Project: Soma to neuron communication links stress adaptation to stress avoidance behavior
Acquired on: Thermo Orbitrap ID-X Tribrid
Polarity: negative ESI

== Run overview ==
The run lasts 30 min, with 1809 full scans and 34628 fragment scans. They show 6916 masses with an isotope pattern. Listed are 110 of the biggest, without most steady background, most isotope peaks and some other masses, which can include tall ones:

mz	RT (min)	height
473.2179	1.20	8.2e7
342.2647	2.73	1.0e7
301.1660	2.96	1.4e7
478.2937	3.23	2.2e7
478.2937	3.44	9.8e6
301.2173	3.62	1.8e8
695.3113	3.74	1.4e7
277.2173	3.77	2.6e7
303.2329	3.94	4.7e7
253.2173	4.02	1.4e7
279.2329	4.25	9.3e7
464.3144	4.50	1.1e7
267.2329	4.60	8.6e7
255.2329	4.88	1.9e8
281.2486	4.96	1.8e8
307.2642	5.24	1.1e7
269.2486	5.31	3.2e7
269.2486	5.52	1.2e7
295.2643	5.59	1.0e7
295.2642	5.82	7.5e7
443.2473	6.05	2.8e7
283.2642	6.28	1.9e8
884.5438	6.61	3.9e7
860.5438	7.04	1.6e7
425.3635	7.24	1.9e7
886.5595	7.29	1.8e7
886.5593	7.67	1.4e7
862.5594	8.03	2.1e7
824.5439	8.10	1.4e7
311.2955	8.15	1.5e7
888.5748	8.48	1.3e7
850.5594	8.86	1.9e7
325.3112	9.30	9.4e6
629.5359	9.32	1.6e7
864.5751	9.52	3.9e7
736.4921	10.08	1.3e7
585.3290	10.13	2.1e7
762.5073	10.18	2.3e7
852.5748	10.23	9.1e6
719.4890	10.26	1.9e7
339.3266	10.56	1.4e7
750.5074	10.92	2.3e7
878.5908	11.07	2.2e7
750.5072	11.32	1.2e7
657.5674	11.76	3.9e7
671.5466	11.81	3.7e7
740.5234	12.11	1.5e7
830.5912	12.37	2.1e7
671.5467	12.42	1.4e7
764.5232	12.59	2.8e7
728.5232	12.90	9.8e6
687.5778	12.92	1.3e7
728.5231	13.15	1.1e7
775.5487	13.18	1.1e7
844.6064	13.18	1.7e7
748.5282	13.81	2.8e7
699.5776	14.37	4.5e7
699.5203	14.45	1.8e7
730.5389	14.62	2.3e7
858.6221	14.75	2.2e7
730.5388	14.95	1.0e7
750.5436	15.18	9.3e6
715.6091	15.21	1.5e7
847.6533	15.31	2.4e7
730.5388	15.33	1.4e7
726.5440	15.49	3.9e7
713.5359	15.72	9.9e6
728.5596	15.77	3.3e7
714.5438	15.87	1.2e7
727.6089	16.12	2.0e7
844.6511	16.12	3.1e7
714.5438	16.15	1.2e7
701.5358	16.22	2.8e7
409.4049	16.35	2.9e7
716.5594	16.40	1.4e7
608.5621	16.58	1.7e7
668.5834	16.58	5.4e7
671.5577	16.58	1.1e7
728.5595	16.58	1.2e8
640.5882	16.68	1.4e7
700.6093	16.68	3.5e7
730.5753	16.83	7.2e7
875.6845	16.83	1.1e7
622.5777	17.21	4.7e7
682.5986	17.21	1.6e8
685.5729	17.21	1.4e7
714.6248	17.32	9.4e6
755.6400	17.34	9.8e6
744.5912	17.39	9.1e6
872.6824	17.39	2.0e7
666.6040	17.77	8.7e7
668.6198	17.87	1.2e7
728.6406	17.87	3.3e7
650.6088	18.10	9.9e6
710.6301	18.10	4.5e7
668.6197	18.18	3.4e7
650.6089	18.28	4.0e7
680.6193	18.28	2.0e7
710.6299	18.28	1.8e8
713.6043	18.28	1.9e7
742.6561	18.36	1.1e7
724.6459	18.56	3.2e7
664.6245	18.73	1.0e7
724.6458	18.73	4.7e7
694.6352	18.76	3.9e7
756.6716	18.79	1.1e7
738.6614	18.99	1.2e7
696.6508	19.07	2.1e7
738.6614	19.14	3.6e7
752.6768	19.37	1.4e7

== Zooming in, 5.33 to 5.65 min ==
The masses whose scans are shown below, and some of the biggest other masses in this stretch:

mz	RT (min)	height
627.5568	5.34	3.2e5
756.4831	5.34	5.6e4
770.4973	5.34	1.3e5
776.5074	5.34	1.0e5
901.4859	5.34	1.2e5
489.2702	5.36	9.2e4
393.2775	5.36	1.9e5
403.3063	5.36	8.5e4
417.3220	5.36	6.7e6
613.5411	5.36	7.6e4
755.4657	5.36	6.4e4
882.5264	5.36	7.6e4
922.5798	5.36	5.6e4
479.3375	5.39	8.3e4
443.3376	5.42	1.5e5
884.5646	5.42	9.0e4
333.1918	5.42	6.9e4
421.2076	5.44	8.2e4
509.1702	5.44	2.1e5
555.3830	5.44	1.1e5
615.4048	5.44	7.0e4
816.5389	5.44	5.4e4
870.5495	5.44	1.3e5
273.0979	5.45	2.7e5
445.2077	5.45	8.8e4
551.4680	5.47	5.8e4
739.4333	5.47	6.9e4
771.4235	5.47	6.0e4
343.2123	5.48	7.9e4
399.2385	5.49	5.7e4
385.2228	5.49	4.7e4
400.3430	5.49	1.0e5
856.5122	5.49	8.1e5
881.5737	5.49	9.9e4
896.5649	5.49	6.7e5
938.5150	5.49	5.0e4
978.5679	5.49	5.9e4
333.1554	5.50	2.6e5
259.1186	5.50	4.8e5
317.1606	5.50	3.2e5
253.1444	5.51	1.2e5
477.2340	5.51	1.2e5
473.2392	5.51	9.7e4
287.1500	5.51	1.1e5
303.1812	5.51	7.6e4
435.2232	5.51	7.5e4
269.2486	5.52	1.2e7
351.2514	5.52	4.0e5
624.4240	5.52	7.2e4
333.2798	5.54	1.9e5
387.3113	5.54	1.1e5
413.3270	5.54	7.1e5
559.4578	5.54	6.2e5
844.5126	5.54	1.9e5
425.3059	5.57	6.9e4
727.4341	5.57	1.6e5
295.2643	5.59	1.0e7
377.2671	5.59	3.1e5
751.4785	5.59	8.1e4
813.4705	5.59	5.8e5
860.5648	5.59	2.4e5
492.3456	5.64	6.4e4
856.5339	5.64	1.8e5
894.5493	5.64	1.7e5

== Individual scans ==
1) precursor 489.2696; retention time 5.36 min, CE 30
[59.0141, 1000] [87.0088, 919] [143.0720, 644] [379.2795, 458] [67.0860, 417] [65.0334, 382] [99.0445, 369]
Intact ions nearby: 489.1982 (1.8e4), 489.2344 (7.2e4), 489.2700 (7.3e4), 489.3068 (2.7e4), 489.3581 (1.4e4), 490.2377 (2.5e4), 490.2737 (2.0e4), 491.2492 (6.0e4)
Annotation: Composition C24H41O10-; not identified further. (p = 0.90).
Peaks: 59.0141 C2H3O2- | 87.0088 C3H3O3- | 99.0445 C5H7O2- | 143.0720 C7H11O3-

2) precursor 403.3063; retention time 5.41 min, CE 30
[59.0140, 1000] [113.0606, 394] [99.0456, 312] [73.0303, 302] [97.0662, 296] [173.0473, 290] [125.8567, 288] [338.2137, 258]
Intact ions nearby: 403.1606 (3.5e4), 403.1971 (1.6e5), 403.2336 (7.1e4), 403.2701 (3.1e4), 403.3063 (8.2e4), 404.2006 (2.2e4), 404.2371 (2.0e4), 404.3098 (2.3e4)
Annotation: Composition C22H43O6-; not identified further. (p = 0.93).
Peaks: 59.0140 C2H3O2- | 73.0303 C3H5O2- | 97.0662 C6H9O- | 99.0456 C5H7O2- | 113.0606 C6H9O2-

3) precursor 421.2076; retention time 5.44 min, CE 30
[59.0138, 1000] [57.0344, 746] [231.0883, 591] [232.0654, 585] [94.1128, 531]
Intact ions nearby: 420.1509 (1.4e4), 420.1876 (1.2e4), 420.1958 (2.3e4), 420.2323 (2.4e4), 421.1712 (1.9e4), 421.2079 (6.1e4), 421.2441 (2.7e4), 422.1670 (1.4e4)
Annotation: Composition C19H33O10-; not identified further. (p = 0.91).
Peaks: 57.0344 C3H5O- | 59.0138 C2H3O2- | 231.0883 C10H15O6-

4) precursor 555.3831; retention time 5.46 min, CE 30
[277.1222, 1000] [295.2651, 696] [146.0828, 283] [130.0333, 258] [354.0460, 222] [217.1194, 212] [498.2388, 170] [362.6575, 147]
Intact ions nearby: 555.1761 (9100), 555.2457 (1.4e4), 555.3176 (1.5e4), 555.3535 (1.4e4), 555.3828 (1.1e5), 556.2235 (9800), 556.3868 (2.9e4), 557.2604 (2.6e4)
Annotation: Candidate ion formulas, none certain: C30H55N2O5S-, score 0.23.

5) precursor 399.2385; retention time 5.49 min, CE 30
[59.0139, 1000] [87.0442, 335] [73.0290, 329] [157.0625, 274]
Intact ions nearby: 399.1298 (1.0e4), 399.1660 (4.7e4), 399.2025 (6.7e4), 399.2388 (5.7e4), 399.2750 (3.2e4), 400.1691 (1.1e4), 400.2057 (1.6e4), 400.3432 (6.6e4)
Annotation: Composition C21H35O7-; not identified further. (p = 0.91).
Peaks: 59.0139 C2H3O2- | 73.0290 C3H5O2- | 87.0442 C4H7O2-

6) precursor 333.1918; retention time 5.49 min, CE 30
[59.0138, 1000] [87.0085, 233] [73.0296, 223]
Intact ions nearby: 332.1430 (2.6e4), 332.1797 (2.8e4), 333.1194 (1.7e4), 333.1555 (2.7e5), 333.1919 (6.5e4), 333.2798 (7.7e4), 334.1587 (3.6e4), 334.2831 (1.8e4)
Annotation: Composition C16H29O7-; not identified further. (p = 0.98).
Peaks: 59.0138 C2H3O2- | 73.0296 C3H5O2- | 87.0085 C3H3O3-

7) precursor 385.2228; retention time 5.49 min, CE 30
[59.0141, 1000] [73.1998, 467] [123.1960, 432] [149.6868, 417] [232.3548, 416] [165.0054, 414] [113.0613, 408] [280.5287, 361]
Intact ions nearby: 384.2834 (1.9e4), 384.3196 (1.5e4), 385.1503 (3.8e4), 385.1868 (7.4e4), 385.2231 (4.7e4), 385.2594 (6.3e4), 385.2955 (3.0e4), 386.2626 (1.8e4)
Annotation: Best ion formula, uncertain: C20H33O7-. Much of the strong signal is not assigned to this ion. The spectrum may be mixed.

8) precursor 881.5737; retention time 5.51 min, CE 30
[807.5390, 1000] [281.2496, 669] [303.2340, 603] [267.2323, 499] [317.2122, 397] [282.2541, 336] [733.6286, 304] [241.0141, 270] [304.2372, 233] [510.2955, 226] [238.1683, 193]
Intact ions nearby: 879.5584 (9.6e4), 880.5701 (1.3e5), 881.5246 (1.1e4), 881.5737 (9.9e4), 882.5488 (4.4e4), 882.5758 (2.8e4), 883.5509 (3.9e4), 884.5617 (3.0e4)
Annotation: Composition C48H83NO11P-; not identified further. (p = 0.97) Class: Glycerophospholipids. The selected precursor is its M+1 isotope peak.

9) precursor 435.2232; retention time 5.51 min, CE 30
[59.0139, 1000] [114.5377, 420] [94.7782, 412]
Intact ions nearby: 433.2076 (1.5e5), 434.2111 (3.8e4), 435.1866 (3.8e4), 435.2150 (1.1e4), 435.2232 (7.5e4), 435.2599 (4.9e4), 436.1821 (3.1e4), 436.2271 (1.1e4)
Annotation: Best ion formula, uncertain: C20H35O10-. A better scan would help confirm this. (p = 0.84) The spectrum may be mixed.
Peaks: 59.0139 C2H3O2-

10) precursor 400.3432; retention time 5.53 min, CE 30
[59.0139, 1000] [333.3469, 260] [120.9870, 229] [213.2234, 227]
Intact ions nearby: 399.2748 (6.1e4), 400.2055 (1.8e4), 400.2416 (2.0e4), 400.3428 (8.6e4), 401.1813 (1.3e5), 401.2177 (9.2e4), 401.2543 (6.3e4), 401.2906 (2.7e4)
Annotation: Best ion formula, uncertain: C23H46NO4-. (p = 0.89).
Peaks: 59.0139 C2H3O2- | 213.2234 C14H29O-

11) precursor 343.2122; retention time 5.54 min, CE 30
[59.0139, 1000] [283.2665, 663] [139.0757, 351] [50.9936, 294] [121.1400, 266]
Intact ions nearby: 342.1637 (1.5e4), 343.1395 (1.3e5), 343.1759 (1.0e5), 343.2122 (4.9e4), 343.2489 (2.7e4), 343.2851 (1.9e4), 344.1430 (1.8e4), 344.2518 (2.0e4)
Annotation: Composition C18H31O6-; not identified further. (p = 0.94).
Peaks: 59.0139 C2H3O2- | 139.0757 C8H11O2-

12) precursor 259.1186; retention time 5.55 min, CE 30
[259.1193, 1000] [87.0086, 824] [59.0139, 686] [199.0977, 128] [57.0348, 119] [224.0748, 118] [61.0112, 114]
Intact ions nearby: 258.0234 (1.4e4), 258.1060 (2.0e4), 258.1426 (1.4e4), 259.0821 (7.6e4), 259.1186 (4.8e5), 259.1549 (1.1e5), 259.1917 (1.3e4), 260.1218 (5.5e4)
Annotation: Composition C12H19O6-; not identified further. (p = 0.99).
Peaks: 57.0348 C3H5O- | 59.0139 C2H3O2- | 87.0086 C3H3O3- | 199.0977 C10H15O4- loss of C2H4O2 | 259.1193 C12H19O6- precursor

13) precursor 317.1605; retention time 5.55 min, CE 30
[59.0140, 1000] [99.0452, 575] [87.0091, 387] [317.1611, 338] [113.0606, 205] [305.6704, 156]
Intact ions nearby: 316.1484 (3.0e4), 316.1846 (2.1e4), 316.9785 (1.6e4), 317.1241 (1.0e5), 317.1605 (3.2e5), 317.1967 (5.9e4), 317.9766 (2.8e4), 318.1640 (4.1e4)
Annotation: Composition C15H25O7-; not identified further. (p = 0.98).
Peaks: 59.0140 C2H3O2- | 87.0091 C3H3O3- | 99.0452 C5H7O2- | 113.0606 C6H9O2- | 317.1611 C15H25O7- precursor

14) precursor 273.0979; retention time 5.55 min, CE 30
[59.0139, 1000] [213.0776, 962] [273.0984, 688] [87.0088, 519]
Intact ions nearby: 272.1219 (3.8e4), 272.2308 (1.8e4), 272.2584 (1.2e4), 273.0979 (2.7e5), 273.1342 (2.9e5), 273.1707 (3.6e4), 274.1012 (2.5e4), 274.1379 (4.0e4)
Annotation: Composition C12H17O7-; not identified further. (p = 0.99).
Peaks: 59.0139 C2H3O2- | 87.0088 C3H3O3- | 213.0776 C10H13O5- loss of C2H4O2 | 273.0984 C12H17O7- precursor

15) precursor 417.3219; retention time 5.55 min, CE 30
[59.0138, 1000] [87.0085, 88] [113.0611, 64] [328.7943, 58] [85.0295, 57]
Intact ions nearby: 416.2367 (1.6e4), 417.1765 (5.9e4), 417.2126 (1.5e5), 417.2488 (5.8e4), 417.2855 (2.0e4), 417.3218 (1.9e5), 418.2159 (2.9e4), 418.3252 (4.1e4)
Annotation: Composition C23H45O6-; not identified further. (p = 0.98).
Peaks: 59.0138 C2H3O2- | 85.0295 C4H5O2- | 87.0085 C3H3O3- | 113.0611 C6H9O2-

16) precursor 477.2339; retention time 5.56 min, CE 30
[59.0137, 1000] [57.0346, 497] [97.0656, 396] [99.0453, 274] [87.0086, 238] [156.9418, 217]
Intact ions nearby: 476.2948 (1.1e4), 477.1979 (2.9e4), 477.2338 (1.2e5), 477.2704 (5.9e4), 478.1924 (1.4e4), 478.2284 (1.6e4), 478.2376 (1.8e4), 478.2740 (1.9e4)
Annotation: Best ion formula, uncertain: C22H37O11-. (p = 0.86).
Peaks: 57.0346 C3H5O- | 59.0137 C2H3O2- | 87.0086 C3H3O3- | 97.0656 C6H9O- | 99.0453 C5H7O2-

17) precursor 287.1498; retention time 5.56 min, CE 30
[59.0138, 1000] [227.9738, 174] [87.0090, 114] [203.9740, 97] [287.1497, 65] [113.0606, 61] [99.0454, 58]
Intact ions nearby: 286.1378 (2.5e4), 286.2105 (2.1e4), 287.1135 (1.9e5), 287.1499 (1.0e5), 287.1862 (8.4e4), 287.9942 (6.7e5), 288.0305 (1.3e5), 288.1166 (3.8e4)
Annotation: Best ion formula, uncertain: C14H23O6-. (p = 0.57) The spectrum may be mixed.
Peaks: 59.0138 C2H3O2- | 87.0090 C3H3O3- | 99.0454 C5H7O2- | 113.0606 C6H9O2- | 287.1497 C14H23O6- precursor

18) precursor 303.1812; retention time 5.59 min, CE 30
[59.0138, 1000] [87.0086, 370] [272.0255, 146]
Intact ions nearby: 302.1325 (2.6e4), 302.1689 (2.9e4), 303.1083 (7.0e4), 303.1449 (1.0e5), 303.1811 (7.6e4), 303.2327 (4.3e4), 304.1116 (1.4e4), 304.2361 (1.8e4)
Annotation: Composition C15H27O6-; not identified further. (p = 0.95).
Peaks: 59.0138 C2H3O2- | 87.0086 C3H3O3-

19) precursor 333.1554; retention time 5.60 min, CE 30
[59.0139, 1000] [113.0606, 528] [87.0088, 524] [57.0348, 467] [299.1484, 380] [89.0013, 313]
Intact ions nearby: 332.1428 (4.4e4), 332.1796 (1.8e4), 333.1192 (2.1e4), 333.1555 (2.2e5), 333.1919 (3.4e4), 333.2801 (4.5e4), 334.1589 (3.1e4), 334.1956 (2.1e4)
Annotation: Best ion formula, uncertain: C15H25O8-. (p = 0.62).
Peaks: 57.0348 C3H5O- | 59.0139 C2H3O2- | 87.0088 C3H3O3- | 113.0606 C6H9O2-

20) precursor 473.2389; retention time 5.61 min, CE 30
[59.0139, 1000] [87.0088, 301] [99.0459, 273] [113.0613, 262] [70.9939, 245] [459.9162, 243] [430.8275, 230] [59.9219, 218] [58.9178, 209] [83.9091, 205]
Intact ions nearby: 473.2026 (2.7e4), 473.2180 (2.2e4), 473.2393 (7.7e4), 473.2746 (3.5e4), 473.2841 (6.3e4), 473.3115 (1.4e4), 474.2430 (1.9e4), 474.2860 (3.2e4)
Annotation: Best ion formula, uncertain: C23H37O10-. (p = 0.65) The spectrum may be mixed.
Peaks: 59.0139 C2H3O2- | 87.0088 C3H3O3- | 99.0459 C5H7O2- | 113.0613 C6H9O2-

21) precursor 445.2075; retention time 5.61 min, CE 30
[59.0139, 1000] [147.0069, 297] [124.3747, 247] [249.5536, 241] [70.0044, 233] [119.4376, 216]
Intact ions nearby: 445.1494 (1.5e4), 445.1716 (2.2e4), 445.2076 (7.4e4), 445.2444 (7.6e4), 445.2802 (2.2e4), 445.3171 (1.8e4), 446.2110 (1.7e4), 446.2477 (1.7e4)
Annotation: Best ion formula, uncertain: C21H33O10-. A better scan would help confirm this. Much of the strong signal is not assigned to this ion. The spectrum may be mixed.

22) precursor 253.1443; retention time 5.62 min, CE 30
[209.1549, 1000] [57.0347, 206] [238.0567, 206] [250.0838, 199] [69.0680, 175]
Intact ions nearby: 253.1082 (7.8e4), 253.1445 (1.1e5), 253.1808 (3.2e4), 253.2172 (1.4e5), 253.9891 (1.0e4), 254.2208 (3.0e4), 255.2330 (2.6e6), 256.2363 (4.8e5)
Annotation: Likely formula C14H22O4 ([M-H]-, ion C14H21O4-). (p = 0.98).
Candidates for C14H22O4 [M-H]-, with the chance of each: C=C1C(=O)OC(CCCCCCCC)C1C(=O)O: 32% | 4-methyl-2-octyl-5-oxo-2H-furan-3-carboxylic acid, CCCCCCCCC1OC(=O)C(C)=C1C(=O)O: 4% | other: 64%
Peaks: 57.0347 C3H5O- | 209.1549 C13H21O2- loss of CO2

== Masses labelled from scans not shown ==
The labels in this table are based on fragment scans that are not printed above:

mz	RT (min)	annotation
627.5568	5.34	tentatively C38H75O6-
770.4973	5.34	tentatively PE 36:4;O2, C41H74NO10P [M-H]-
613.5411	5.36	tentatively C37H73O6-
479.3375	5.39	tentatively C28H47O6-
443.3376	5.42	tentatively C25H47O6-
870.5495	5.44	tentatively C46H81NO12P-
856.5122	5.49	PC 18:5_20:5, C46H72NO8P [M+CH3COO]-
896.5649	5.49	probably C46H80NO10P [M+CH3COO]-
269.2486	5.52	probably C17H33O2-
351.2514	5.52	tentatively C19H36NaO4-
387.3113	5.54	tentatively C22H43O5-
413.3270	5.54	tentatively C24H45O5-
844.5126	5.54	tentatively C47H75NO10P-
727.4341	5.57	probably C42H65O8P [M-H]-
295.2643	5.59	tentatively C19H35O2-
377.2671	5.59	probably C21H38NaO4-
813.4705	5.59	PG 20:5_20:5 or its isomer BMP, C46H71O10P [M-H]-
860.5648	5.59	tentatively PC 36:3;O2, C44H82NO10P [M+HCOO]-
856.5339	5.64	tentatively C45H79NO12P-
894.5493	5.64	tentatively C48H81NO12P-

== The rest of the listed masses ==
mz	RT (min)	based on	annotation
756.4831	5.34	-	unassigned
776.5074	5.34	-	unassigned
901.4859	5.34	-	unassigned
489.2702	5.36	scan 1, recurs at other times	C24H41O10- (perhaps background, or a peak's tail)
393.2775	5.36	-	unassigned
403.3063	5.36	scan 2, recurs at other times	C22H43O6- (perhaps background, or a peak's tail)
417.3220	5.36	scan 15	C23H45O6-
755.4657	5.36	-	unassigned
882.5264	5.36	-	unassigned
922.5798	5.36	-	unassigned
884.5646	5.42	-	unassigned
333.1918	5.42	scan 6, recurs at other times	C16H29O7- (perhaps background, or a peak's tail)
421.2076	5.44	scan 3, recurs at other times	C19H33O10- (perhaps background, or a peak's tail)
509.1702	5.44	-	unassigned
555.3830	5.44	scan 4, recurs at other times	unassigned (perhaps background, or a peak's tail)
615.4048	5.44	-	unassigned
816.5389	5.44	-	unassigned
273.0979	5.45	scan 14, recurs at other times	C12H17O7- (perhaps background, or a peak's tail)
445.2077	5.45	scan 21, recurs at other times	tentatively C21H33O10- (the spectrum may be mixed) (perhaps background, or a peak's tail)
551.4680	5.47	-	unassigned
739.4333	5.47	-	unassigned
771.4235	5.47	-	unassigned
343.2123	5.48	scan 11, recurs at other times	C18H31O6- (perhaps background, or a peak's tail)
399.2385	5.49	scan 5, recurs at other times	C21H35O7- (perhaps background, or a peak's tail)
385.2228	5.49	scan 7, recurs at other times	tentatively C20H33O7- (the spectrum may be mixed) (perhaps background, or a peak's tail)
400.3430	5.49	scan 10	tentatively C23H46NO4-
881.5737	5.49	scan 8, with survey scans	probably an isotope peak of 880.5696
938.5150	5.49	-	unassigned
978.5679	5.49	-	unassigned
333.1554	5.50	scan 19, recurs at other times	tentatively C15H25O8- (perhaps background, or a peak's tail)
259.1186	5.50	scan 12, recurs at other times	C12H19O6- (perhaps background, or a peak's tail)
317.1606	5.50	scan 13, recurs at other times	C15H25O7- (perhaps background, or a peak's tail)
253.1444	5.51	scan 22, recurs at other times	probably C14H22O4 [M-H]- (perhaps background, or a peak's tail)
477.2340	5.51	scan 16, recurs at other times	tentatively C22H37O11- (perhaps background, or a peak's tail)
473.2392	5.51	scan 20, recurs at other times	tentatively C23H37O10- (the spectrum may be mixed) (perhaps background, or a peak's tail)
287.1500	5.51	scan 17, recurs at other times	tentatively C14H23O6- (the spectrum may be mixed) (perhaps background, or a peak's tail)
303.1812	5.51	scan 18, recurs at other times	C15H27O6- (perhaps background, or a peak's tail)
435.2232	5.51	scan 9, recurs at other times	tentatively C20H35O10- (the spectrum may be mixed) (perhaps background, or a peak's tail)
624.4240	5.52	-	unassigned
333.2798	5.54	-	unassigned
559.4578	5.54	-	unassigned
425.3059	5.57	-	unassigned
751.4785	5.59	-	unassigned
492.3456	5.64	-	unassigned